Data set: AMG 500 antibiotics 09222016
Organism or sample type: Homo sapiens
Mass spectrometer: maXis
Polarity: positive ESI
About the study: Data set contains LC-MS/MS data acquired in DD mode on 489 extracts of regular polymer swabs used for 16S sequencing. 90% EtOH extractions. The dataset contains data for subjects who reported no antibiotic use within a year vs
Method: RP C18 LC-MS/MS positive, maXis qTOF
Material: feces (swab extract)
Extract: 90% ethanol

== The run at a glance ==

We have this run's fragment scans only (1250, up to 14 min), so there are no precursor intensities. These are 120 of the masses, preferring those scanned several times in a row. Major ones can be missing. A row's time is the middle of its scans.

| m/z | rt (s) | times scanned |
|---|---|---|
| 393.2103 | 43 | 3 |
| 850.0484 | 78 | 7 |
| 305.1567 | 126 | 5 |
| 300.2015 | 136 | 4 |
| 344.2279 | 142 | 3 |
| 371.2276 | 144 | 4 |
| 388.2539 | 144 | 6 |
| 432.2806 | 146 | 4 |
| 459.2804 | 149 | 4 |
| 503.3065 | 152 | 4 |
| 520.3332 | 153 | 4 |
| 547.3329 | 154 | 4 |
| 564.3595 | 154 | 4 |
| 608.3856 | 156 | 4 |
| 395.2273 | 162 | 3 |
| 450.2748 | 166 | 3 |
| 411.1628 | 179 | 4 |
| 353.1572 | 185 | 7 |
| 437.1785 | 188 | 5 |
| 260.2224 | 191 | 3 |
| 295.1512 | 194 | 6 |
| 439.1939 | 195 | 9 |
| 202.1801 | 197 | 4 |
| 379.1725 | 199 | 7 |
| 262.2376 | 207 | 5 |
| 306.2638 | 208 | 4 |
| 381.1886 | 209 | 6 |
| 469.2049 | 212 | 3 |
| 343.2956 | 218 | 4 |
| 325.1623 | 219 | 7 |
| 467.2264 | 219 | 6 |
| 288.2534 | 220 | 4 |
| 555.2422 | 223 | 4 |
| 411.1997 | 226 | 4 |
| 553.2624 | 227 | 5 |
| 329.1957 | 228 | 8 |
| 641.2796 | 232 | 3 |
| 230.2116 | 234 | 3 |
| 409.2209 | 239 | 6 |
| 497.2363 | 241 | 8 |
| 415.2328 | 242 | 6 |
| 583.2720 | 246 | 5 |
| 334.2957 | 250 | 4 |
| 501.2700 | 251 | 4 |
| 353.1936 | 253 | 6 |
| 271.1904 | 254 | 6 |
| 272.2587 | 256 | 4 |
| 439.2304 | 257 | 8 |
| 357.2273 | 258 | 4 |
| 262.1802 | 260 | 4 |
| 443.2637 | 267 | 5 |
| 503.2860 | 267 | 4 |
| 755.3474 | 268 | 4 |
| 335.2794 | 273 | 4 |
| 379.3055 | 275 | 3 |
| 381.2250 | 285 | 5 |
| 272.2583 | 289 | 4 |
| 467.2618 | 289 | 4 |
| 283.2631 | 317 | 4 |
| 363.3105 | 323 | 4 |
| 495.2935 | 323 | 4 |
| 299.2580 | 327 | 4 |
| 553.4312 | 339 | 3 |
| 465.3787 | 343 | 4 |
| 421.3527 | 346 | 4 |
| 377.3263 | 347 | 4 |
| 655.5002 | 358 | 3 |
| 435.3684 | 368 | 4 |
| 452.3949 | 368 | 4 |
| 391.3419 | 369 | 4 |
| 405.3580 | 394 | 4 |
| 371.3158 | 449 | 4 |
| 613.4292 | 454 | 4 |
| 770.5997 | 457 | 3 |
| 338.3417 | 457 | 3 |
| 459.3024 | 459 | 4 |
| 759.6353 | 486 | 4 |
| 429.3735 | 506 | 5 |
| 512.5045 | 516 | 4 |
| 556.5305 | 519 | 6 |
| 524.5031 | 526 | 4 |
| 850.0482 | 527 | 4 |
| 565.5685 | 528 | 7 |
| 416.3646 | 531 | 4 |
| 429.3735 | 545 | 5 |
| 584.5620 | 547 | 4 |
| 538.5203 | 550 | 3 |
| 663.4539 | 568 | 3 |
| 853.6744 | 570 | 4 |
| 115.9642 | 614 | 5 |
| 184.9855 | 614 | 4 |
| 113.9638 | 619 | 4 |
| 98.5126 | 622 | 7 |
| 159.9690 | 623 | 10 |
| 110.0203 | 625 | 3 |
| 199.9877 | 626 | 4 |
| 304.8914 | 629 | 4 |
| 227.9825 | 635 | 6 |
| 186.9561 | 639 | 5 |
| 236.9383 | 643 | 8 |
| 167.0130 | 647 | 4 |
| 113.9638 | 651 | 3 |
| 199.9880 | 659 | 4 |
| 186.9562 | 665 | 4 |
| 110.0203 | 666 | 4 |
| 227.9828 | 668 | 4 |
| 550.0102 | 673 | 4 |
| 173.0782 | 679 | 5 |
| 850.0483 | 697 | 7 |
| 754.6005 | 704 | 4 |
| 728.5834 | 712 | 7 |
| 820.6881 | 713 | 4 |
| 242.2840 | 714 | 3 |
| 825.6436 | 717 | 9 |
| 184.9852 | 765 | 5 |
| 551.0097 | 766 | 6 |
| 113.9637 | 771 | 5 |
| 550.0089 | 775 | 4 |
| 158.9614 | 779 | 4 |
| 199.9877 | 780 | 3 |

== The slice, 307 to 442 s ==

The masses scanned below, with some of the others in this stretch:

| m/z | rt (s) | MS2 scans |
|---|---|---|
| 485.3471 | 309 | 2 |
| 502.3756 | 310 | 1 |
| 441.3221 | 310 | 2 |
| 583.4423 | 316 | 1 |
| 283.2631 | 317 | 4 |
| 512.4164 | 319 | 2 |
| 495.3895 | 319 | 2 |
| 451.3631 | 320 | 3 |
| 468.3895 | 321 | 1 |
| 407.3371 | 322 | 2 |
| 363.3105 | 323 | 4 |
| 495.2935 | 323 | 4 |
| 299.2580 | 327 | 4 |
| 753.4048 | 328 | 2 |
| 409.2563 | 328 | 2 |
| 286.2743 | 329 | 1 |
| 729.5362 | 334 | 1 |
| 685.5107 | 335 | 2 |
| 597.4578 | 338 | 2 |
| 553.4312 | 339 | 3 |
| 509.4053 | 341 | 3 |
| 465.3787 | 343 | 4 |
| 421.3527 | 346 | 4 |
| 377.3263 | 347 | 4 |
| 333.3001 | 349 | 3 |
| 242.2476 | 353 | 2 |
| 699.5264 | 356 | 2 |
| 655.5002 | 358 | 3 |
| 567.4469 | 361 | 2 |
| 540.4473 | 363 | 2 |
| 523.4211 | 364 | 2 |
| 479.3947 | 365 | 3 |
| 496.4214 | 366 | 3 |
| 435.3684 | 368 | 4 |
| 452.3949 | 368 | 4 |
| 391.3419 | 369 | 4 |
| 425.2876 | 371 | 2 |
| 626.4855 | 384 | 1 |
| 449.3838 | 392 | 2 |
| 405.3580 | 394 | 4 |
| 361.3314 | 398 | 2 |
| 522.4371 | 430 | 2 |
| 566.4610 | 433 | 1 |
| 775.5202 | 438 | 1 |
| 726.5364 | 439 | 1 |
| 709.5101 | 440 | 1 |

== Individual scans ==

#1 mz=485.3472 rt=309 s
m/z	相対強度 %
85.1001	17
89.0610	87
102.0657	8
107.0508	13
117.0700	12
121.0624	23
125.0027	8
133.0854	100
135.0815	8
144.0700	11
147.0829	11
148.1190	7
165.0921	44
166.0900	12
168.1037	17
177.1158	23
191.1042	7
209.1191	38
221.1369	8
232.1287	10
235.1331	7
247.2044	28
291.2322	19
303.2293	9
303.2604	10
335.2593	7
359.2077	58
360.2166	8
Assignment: Ion formula C27H49O7+; adduct and structure open. A better scan would help confirm this.

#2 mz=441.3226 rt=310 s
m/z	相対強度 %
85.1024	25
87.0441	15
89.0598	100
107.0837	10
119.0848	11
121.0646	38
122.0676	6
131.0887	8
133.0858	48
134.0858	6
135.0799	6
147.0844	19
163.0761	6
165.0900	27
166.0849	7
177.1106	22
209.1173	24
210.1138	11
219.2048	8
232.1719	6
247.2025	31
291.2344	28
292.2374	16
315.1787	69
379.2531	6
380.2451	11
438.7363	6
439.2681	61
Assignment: Tentative composition C25H45O6+. A better scan would help confirm this. Estimated probability 0.53.
Fragment ions:
- 315.1787: C16H27O6+
- 209.1173: C12H17O3+
- 165.0900: C10H13O2+
- 163.0761: C10H11O2+
- 135.0799: C9H11O+
- 121.0646: C8H9O+
- 119.0848: C9H11+
- 87.0441: C4H7O2+
Chance of each structure for C25H44O6 [M+H]+:
- CCCCCCC(C)(C)c1ccc(OCCOCCOCCOCCOCCO)cc1 11%
- CCCCCCCCCc1ccc(OCCOCCOCCOCCOCCO)cc1 10%
- something else 79%

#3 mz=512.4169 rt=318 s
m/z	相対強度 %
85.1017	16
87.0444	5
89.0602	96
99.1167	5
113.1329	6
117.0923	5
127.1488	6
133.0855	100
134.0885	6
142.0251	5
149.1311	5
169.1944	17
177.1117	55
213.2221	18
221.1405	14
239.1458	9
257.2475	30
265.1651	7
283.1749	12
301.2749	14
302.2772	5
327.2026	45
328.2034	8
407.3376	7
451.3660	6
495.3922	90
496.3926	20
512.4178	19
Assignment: Tentatively Dodecylheptaglycol, CCCCCCCCCCCCOCCOCCOCCOCCOCCOCCOCCO or a related isomer (C26H54O8, [M+NH4]+). Estimated probability 0.68.
Fragment ions:
- 512.4178: precursor
- 407.3376: C22H47O6+
- 327.2026: C14H31O8+
- 283.1749: C12H27O7+
- 265.1651: C12H25O6+
- 257.2475: C16H33O2+
- 221.1405: C13H19NO2+•
- 213.2221: C14H29O+
- 177.1117: C8H17O4+
- 169.1944: C12H25+
- 133.0855: C6H13O3+
- 127.1488: C9H19+
- 113.1329: C8H17+
- 99.1167: C7H15+
- 89.0602: C4H9O2+
- 87.0444: C4H7O2+
- 85.1017: C6H13+

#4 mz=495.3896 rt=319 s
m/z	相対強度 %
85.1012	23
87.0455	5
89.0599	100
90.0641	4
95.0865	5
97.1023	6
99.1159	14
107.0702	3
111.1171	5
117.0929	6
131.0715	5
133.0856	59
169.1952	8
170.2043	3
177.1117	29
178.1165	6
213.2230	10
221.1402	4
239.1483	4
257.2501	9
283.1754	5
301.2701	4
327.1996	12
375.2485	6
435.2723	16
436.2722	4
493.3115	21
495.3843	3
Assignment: Comes out with scan 3, and together they fit one molecule, C26H54O8, as [M+NH4]+ there and [M+H]+ here. Tentatively Dodecylheptaglycol, CCCCCCCCCCCCOCCOCCOCCOCCOCCOCCOCCO or a related isomer (C26H54O8, [M+H]+). Estimated probability 0.51.
Fragment ions:
- 495.3843: precursor
- 327.1996: C14H31O8+
- 283.1754: C12H27O7+
- 239.1483: C10H23O6+
- 177.1117: C8H17O4+
- 169.1952: C12H25+
- 133.0856: C6H13O3+
- 111.1171: C8H15+
- 99.1159: C7H15+
- 89.0599: C4H9O2+
- 85.1012: C6H13+
Chance of each structure for C26H54O8 [M+H]+:
- Dodecylheptaglycol, CCCCCCCCCCCCOCCOCCOCCOCCOCCOCCOCCO 38%
- something else 62%

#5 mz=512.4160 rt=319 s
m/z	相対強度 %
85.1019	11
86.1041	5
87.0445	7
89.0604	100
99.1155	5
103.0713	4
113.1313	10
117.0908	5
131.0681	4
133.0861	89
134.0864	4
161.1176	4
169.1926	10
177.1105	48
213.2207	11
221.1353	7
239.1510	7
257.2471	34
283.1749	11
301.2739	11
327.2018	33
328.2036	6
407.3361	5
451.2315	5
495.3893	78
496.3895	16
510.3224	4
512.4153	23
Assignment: Tentatively Dodecylheptaglycol, CCCCCCCCCCCCOCCOCCOCCOCCOCCOCCOCCO or a related isomer (C26H54O8, [M+NH4]+). Estimated probability 0.68.
Fragment ions:
- 512.4153: precursor
- 495.3893: C26H55O8+ (loss of NH3)
- 407.3361: C22H47O6+
- 327.2018: C14H31O8+
- 283.1749: C12H27O7+
- 257.2471: C16H33O2+
- 213.2207: C14H29O+
- 133.0861: C6H13O3+
- 117.0908: C6H13O2+
- 113.1313: C8H17+
- 89.0604: C4H9O2+
- 87.0445: C4H7O2+
- 85.1019: C6H13+

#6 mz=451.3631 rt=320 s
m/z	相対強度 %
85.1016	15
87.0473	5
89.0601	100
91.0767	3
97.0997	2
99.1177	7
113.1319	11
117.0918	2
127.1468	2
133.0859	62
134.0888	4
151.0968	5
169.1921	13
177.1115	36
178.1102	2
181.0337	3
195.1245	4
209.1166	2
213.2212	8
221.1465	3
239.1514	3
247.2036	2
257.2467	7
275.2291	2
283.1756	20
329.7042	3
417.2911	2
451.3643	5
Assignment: Tentatively Hexaethylene glycol monododecyl ether, CCCCCCCCCCCCOCCOCCOCCOCCOCCOCCO or a related isomer (C24H50O7, [M+H]+). Estimated probability 0.55.
Fragment ions:
- 451.3643: precursor
- 283.1756: C12H27O7+
- 257.2467: C16H33O2+
- 213.2212: C14H29O+
- 151.0968: C6H15O4+
- 113.1319: C8H17+
- 99.1177: C7H15+
- 85.1016: C6H13+

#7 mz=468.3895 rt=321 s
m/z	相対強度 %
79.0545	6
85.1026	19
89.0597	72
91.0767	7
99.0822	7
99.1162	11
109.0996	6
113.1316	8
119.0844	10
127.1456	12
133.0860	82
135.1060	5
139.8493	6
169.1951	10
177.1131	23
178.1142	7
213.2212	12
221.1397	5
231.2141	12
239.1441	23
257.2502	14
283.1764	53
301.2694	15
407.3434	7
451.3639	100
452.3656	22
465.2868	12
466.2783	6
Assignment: Comes out with scan 6, and together they fit one molecule, C24H50O7, as [M+H]+ there and [M+NH4]+ here. Tentatively Hexaethylene glycol monododecyl ether, CCCCCCCCCCCCOCCOCCOCCOCCOCCOCCO or a related isomer (C24H50O7, [M+NH4]+). Estimated probability 0.67.
Fragment ions:
- 451.3639: C24H51O7+ (loss of NH3)
- 283.1764: C12H27O7+
- 213.2212: C14H29O+
- 169.1951: C12H25+
- 113.1316: C8H17+
- 99.1162: C7H15+
- 79.0545: C6H7+

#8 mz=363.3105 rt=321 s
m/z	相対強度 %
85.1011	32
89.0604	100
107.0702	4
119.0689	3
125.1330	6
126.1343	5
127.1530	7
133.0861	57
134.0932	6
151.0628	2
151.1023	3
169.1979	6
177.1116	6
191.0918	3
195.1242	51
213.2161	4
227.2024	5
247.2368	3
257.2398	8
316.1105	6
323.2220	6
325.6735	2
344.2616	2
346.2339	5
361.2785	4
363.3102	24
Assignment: Tentatively 3,6,9,12-Tetraoxatetracosan-1-ol, CCCCCCCCCCCCOCCOCCOCCOCCO or a related isomer (C20H42O5, [M+H]+). A better scan would help confirm this. Estimated probability 0.55.
Fragment ions:
- 363.3102: precursor
- 125.1330: C9H17+
- 85.1011: C6H13+
Chance of each structure for C20H42O5 [M+H]+:
- 3,6,9,12-Tetraoxatetracosan-1-ol, CCCCCCCCCCCCOCCOCCOCCOCCO 27%
- 2-[2-[2-[2-(3-methylundecoxy)ethoxy]ethoxy]ethoxy]ethanol, CCCCCCCCC(C)CCOCCOCCOCCOCCO 3%
- something else 70%

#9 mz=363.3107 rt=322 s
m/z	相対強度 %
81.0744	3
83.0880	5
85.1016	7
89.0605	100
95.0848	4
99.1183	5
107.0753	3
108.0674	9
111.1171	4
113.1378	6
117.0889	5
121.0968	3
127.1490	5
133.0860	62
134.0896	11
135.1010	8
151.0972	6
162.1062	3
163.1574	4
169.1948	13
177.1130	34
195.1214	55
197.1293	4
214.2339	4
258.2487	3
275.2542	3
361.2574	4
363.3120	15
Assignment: Tentatively 3,6,9,12-Tetraoxatetracosan-1-ol, CCCCCCCCCCCCOCCOCCOCCOCCO or a related isomer (C20H42O5, [M+H]+). Estimated probability 0.56. Likely class: Organooxygen compounds.
Fragment ions:
- 363.3120: precursor
- 195.1214: C8H19O5+
- 169.1948: C12H25+
- 151.0972: C6H15O4+
- 135.1010: C6H15O3+
- 127.1490: C9H19+
- 85.1016: C6H13+
Chance of each structure for C20H42O5 [M+H]+:
- 3,6,9,12-Tetraoxatetracosan-1-ol, CCCCCCCCCCCCOCCOCCOCCOCCO 40%
- something else 60%

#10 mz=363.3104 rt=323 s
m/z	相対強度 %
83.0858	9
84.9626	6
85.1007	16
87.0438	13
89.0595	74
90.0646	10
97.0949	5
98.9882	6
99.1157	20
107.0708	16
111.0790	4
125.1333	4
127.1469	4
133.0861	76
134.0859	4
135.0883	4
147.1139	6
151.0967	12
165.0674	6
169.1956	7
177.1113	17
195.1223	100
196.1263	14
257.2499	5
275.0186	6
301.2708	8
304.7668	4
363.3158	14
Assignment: Tentatively 3,6,9,12-Tetraoxatetracosan-1-ol, CCCCCCCCCCCCOCCOCCOCCOCCO or a related isomer (C20H42O5, [M+H]+). Estimated probability 0.56.
Fragment ions:
- 195.1223: C8H19O5+
- 169.1956: C12H25+
- 151.0967: C6H15O4+
- 125.1333: C9H17+
- 107.0708: C4H11O3+
- 99.1157: C7H15+
- 87.0438: C4H7O2+
- 85.1007: C6H13+
- 83.0858: C6H11+
Chance of each structure for C20H42O5 [M+H]+:
- 3,6,9,12-Tetraoxatetracosan-1-ol, CCCCCCCCCCCCOCCOCCOCCOCCO 40%
- something else 60%

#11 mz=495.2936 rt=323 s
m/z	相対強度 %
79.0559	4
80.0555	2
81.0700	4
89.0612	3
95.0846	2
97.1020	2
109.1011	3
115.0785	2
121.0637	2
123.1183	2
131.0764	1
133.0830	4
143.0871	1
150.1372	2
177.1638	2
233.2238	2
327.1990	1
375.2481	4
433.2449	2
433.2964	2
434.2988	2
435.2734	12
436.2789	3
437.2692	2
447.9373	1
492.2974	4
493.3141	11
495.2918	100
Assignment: Tentative composition C25H44NaO8+. A better scan would help confirm this.

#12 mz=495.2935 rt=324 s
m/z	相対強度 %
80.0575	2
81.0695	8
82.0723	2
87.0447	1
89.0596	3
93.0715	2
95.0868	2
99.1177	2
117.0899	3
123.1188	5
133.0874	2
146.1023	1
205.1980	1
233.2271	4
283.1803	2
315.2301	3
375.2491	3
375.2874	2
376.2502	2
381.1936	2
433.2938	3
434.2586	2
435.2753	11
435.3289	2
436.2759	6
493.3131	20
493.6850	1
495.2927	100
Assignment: Tentative composition C25H44NaO8+. A better scan would help confirm this. Estimated probability 0.85.
Fragment ions:
- 495.2927: precursor
- 435.2753: C25H39O6+
- 433.2938: C24H42NaO5+ (loss of CH2O3)
- 375.2491: C21H36NaO4+
- 315.2301: C19H32NaO2+
- 233.2271: C17H29+
- 117.0899: C6H13O2+
- 99.1177: C7H15+
- 89.0596: C4H9O2+
- 87.0447: C4H7O2+
- 81.0695: C6H9+

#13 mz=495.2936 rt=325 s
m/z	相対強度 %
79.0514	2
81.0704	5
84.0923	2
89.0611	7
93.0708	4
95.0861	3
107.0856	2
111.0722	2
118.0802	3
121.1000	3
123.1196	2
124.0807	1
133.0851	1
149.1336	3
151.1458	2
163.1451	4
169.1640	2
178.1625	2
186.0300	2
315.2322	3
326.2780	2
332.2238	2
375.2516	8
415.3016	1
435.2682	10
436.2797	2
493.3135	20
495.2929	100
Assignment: Tentative composition C25H44NaO8+. A better scan would help confirm this.

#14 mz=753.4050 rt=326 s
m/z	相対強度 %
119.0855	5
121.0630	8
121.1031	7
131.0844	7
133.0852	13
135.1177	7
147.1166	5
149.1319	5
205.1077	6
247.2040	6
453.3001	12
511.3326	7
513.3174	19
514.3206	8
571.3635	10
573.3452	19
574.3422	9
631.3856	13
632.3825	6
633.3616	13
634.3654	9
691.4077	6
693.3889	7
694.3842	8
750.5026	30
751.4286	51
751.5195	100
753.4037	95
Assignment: Small ions: 147.1166 C11H15+, 135.1177 C10H15+, 119.0855 C9H11+.

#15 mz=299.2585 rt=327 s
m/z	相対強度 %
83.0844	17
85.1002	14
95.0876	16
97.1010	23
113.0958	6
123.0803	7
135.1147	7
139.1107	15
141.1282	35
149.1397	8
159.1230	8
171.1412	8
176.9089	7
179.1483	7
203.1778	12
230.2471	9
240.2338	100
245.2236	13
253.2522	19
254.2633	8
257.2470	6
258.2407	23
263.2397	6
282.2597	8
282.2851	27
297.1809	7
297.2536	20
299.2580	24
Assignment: Tentative composition C18H35O3+. Much of the strong signal is not assigned to this ion.

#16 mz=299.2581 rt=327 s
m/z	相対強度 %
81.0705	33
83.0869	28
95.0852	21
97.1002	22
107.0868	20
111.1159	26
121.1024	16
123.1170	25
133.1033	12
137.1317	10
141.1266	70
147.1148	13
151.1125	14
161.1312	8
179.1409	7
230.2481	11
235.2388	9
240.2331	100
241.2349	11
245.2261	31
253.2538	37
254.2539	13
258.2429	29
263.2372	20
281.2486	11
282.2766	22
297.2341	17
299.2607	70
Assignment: Neutral losses: H2O to 281.2486, 2 H2O to 263.2372, CH2O2 to 253.2538, 3 H2O to 245.2261. Small ions: 137.1317 C10H17+, 123.1170 C9H15+, 111.1159 C8H15+, 97.1002 C7H13+, 95.0852 C7H11+, 81.0705 C6H9+.

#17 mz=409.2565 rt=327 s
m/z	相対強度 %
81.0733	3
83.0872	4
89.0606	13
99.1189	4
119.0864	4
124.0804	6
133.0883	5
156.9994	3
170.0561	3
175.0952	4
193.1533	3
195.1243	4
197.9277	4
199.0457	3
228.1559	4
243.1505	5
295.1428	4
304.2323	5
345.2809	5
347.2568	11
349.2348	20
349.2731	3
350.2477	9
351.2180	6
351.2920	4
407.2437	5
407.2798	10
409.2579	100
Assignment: Tentative composition C21H38NaO6+. A better scan would help confirm this.

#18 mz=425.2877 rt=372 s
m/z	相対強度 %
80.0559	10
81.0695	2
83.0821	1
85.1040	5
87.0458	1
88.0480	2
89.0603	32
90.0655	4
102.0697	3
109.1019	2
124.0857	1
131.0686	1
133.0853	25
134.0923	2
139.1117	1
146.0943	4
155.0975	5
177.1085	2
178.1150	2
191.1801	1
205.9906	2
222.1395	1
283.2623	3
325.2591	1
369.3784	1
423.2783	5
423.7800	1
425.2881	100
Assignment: Tentatively Span 40, CCCCCCCCCCCCCCCC(=O)OCC(O)C1OCC(O)C1O or a related isomer (C22H42O6, [M+Na]+). Estimated probability 0.61.
Fragment ions:
- 425.2881: precursor
- 283.2623: C18H35O2+
- 191.1801: C14H23+
- 139.1117: C9H15O+
- 109.1019: C8H13+
- 81.0695: C6H9+

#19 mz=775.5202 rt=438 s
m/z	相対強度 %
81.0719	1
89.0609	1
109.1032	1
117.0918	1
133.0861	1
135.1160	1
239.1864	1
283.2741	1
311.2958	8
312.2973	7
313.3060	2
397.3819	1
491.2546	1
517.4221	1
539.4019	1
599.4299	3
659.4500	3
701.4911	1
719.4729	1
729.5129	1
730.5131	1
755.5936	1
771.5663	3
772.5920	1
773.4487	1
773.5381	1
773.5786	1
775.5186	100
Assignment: Small ions: 135.1160 C10H15+, 117.0918 C6H13O2+.

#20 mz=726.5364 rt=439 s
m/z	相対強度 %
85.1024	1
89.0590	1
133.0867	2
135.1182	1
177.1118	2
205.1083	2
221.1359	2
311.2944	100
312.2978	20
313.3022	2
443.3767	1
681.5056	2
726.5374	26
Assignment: Ion C37H76NO12+, likely [M+NH4]+ of C37H72O12; structure open. Estimated probability 0.86.
Fragment ions:
- 726.5374: precursor
- 311.2944: C20H39O2+
Chance of each structure for C37H72O12 [M+NH4]+:
- CCCCCCCCCCCCCCCCCC(=O)OCCOCCOCCOCCOCCOCCOCCOCCOCCC(=O)O 45%
- CCCCCCCCCCCCCCCCCC(=O)OCCOCCOCCOCCOCCOCCOCCOCCOCC(=O)OC 20%
- something else 35%

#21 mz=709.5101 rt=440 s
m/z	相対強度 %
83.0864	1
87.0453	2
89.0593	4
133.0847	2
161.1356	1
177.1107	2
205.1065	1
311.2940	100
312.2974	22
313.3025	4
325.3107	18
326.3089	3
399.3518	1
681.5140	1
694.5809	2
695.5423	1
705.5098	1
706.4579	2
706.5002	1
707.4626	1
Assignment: Appears at about the same time as scan 20, and the two masses fit one molecule, C37H72O12, as [M+NH4]+ there and [M+H]+ here. Tentatively CCCCCCCCCCCCCCCCCC(=O)OCCOCCOCCOCCOCCOCCOCCOCCOCCC(=O)O or a related isomer (C37H72O12, [M+H]+). Estimated probability 0.50.
Fragment ions:
- 325.3107: C21H41O2+
- 311.2940: C20H39O2+
Chance of each structure for C37H72O12 [M+H]+:
- CCCCCCCCCCCCCCCCCC(=O)OCCOCCOCCOCCOCCOCCOCCOCCOCCC(=O)O 37%
- CCCCCCCCCCCCCCCCCC(=O)OCCOCCOCCOCCOCCOCCOCCOCCOCC(=O)OC 19%
- something else 44%

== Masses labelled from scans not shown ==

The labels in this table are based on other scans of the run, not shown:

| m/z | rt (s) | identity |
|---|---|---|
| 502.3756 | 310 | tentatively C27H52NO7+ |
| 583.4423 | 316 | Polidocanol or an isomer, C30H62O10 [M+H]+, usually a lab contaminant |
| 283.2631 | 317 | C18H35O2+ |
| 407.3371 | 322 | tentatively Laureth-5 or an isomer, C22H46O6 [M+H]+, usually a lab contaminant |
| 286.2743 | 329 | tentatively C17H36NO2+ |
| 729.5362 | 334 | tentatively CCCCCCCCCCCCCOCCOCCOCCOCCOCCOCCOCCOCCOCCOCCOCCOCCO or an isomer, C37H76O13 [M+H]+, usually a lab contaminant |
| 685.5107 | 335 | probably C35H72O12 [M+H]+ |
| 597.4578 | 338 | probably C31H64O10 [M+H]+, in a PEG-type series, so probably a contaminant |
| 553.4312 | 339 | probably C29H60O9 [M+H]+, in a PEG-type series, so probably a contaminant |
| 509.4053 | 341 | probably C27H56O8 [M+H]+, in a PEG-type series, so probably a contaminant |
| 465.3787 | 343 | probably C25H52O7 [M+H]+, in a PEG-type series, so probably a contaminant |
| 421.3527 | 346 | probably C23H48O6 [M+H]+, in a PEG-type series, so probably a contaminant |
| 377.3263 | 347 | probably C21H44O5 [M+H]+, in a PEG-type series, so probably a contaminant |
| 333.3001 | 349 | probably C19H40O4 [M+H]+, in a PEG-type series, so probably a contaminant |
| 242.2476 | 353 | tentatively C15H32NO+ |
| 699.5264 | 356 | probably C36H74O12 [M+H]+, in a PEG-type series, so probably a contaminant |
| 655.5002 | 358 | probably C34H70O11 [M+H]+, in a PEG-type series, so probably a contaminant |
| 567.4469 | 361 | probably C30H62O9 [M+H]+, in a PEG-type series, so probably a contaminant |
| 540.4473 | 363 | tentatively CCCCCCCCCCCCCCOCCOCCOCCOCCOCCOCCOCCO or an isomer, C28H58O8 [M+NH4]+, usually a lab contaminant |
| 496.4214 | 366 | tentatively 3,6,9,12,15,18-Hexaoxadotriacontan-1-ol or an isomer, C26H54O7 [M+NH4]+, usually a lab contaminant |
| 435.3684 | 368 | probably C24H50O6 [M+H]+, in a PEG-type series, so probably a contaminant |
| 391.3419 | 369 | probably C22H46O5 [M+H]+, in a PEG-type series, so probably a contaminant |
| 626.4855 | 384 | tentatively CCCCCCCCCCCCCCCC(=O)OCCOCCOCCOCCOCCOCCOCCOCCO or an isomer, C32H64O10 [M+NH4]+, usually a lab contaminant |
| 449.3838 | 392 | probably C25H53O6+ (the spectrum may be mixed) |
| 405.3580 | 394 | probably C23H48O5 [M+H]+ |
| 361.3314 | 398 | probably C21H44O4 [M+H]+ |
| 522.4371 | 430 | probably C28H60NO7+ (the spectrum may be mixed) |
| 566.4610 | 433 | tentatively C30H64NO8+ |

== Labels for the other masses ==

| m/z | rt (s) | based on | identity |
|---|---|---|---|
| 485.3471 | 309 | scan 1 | probably C27H49O7+ |
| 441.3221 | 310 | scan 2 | tentatively C25H45O6+ |
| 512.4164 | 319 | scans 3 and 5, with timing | probably [M+NH4]+ of the molecule that gives 495.3895 (tentatively Dodecylheptaglycol or an isomer), usually a lab contaminant |
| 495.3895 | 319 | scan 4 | tentatively Dodecylheptaglycol or an isomer, C26H54O8 [M+H]+, usually a lab contaminant |
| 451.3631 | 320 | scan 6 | tentatively Hexaethylene glycol monododecyl ether or an isomer, C24H50O7 [M+H]+, usually a lab contaminant |
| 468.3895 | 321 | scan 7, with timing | probably [M+NH4]+ of the molecule that gives 451.3631 (tentatively Hexaethylene glycol monododecyl ether or an isomer), usually a lab contaminant |
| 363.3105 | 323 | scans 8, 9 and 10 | tentatively 3,6,9,12-Tetraoxatetracosan-1-ol or an isomer, C20H42O5 [M+H]+, usually a lab contaminant |
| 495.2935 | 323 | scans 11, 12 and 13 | tentatively C25H44NaO8+ |
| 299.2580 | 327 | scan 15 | tentatively C18H35O3+ (the spectrum may be mixed) |
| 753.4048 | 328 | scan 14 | unknown |
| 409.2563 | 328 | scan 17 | tentatively C21H38NaO6+ |
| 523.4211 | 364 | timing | probably [M+H]+ of the molecule that gives 540.4473 (tentatively CCCCCCCCCCCCCCOCCOCCOCCOCCOCCOCCOCCO or an isomer), usually a lab contaminant |
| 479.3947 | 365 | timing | probably [M+H]+ of the molecule that gives 496.4214 (tentatively 3,6,9,12,15,18-Hexaoxadotriacontan-1-ol or an isomer), usually a lab contaminant |
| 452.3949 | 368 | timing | probably [M+NH4]+ of the molecule that gives 435.3684 (C24H50O6), in a PEG-type series, so probably a contaminant |
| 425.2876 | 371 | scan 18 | tentatively Span 40 or an isomer, C22H42O6 [M+Na]+, usually a lab contaminant |
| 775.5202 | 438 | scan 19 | unknown |
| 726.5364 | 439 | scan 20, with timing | probably [M+NH4]+ of the molecule that gives 709.5101 (C37H72O12), usually a lab contaminant |
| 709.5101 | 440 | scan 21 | tentatively CCCCCCCCCCCCCCCCCC(=O)OCCOCCOCCOCCOCCOCCOCCOCCOCCC(=O)O or an isomer, C37H72O12 [M+H]+, usually a lab contaminant |

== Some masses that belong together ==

- At 319 s, 2 masses probably come from one molecule, tentatively Dodecylheptaglycol or an isomer (C26H54O8), usually a lab contaminant: 495.3895 [M+H]+ and 512.4164 [M+NH4]+.
- At 320 s, 2 masses probably come from one molecule, tentatively Hexaethylene glycol monododecyl ether or an isomer (C24H50O7), usually a lab contaminant: 451.3631 [M+H]+ and 468.3895 [M+NH4]+.
- At 363 s, 2 masses probably come from one molecule, tentatively CCCCCCCCCCCCCCOCCOCCOCCOCCOCCOCCOCCO or an isomer (C28H58O8), usually a lab contaminant: 540.4473 [M+NH4]+ and 523.4211 [M+H]+.
- At 366 s, 2 masses probably come from one molecule, tentatively 3,6,9,12,15,18-Hexaoxadotriacontan-1-ol or an isomer (C26H54O7), usually a lab contaminant: 496.4214 [M+NH4]+ and 479.3947 [M+H]+.
- At 368 s, 2 masses probably come from one molecule, C24H50O6, in a PEG-type series, so probably a contaminant: 435.3684 [M+H]+ and 452.3949 [M+NH4]+.
- At 440 s, 2 masses probably come from one molecule, tentatively CCCCCCCCCCCCCCCCCC(=O)OCCOCCOCCOCCOCCOCCOCCOCCOCCC(=O)O or an isomer (C37H72O12), usually a lab contaminant: 709.5101 [M+H]+ and 726.5364 [M+NH4]+.